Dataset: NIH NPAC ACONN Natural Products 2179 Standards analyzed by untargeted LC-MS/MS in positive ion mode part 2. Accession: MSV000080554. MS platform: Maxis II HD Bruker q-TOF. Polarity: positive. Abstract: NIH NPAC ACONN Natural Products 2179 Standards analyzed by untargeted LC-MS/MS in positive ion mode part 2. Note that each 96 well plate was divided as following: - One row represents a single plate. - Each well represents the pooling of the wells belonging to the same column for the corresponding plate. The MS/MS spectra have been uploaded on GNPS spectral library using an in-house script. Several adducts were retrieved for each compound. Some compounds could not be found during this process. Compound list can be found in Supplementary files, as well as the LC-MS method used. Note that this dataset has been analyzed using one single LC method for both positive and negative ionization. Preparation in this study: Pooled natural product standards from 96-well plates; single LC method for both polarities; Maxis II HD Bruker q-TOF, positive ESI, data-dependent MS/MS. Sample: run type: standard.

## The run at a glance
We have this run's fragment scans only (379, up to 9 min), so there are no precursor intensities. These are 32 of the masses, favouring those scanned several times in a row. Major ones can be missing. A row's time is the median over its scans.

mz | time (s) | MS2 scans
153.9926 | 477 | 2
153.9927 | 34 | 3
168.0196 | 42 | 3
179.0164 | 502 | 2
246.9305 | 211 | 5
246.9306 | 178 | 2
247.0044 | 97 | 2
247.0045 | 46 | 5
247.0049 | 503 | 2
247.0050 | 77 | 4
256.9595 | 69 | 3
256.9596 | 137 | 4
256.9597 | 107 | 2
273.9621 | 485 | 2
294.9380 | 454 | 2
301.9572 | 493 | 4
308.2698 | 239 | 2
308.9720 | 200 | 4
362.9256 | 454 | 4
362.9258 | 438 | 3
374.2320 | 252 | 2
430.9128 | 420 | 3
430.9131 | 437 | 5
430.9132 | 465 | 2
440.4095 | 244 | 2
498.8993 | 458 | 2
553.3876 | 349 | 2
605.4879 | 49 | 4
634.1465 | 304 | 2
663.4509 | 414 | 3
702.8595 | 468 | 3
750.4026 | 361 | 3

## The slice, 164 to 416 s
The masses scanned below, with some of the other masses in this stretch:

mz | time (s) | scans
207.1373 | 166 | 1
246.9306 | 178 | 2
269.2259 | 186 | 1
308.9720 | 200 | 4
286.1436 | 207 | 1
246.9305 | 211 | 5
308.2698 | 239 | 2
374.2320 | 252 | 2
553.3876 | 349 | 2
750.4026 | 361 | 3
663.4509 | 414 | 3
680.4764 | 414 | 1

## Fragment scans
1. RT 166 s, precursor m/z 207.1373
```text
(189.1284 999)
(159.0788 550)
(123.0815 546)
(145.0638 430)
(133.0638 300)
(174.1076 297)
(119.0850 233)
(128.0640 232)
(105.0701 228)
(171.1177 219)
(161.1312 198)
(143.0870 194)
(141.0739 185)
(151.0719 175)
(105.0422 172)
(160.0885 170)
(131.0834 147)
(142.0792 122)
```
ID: The ion is C13H19O2+. Estimated probability 0.99.
Structure candidates for C13H18O2 [M+H]+, most likely first: 7% CC1=CCC2(O1)C(C)=CC(=O)CC2(C)C; 5% CC1=CC2=CCC(C)(C)C2(O)CC(=O)C1; 3% C=CC1(O)CCCC2=CC(=O)CCC21C; 85% other

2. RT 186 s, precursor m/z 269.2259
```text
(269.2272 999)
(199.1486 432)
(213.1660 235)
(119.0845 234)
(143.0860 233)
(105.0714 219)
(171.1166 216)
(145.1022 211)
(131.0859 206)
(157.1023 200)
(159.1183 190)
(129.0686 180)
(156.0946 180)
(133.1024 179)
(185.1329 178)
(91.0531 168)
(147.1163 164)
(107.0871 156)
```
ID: The ion is C20H29+. Estimated probability 0.98.
Structure candidates, most likely first: 9% CC=C(C)C=CC=C(C)C=CC1=C(C)C(O)CCC1(C)C as [M+H-H2O]+; 9% cyathadiol, CC(C)C1=C2C3CCC(CO)=CC(O)C3(C)CCC2(C)CC1 as [M+H-2H2O]+; 82% other

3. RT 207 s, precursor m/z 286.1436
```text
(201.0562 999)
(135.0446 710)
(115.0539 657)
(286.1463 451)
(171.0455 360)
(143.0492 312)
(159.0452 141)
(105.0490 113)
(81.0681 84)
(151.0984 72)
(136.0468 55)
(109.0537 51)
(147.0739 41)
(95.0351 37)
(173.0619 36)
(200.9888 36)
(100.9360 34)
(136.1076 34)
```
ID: The ion is C17H20NO3+. Estimated probability 1.00. Likely class: Benzodioxoles.

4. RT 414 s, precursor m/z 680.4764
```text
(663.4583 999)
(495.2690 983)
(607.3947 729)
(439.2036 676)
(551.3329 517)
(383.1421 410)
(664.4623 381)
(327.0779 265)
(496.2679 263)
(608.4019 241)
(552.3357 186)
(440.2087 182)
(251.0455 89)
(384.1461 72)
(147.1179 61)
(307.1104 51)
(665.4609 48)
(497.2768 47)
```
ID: The ion is C42H67NO4P+. Estimated probability 0.94. Likely class: Organic phosphoric acids and derivatives.

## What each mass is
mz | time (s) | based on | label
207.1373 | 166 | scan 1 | C13H19O2+
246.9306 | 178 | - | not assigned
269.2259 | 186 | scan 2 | C20H29+
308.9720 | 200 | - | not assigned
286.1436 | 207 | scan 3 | C17H20NO3+
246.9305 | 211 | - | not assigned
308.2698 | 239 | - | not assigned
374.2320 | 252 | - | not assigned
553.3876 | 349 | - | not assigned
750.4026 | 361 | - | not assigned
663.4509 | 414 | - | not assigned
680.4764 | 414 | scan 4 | C42H67NO4P+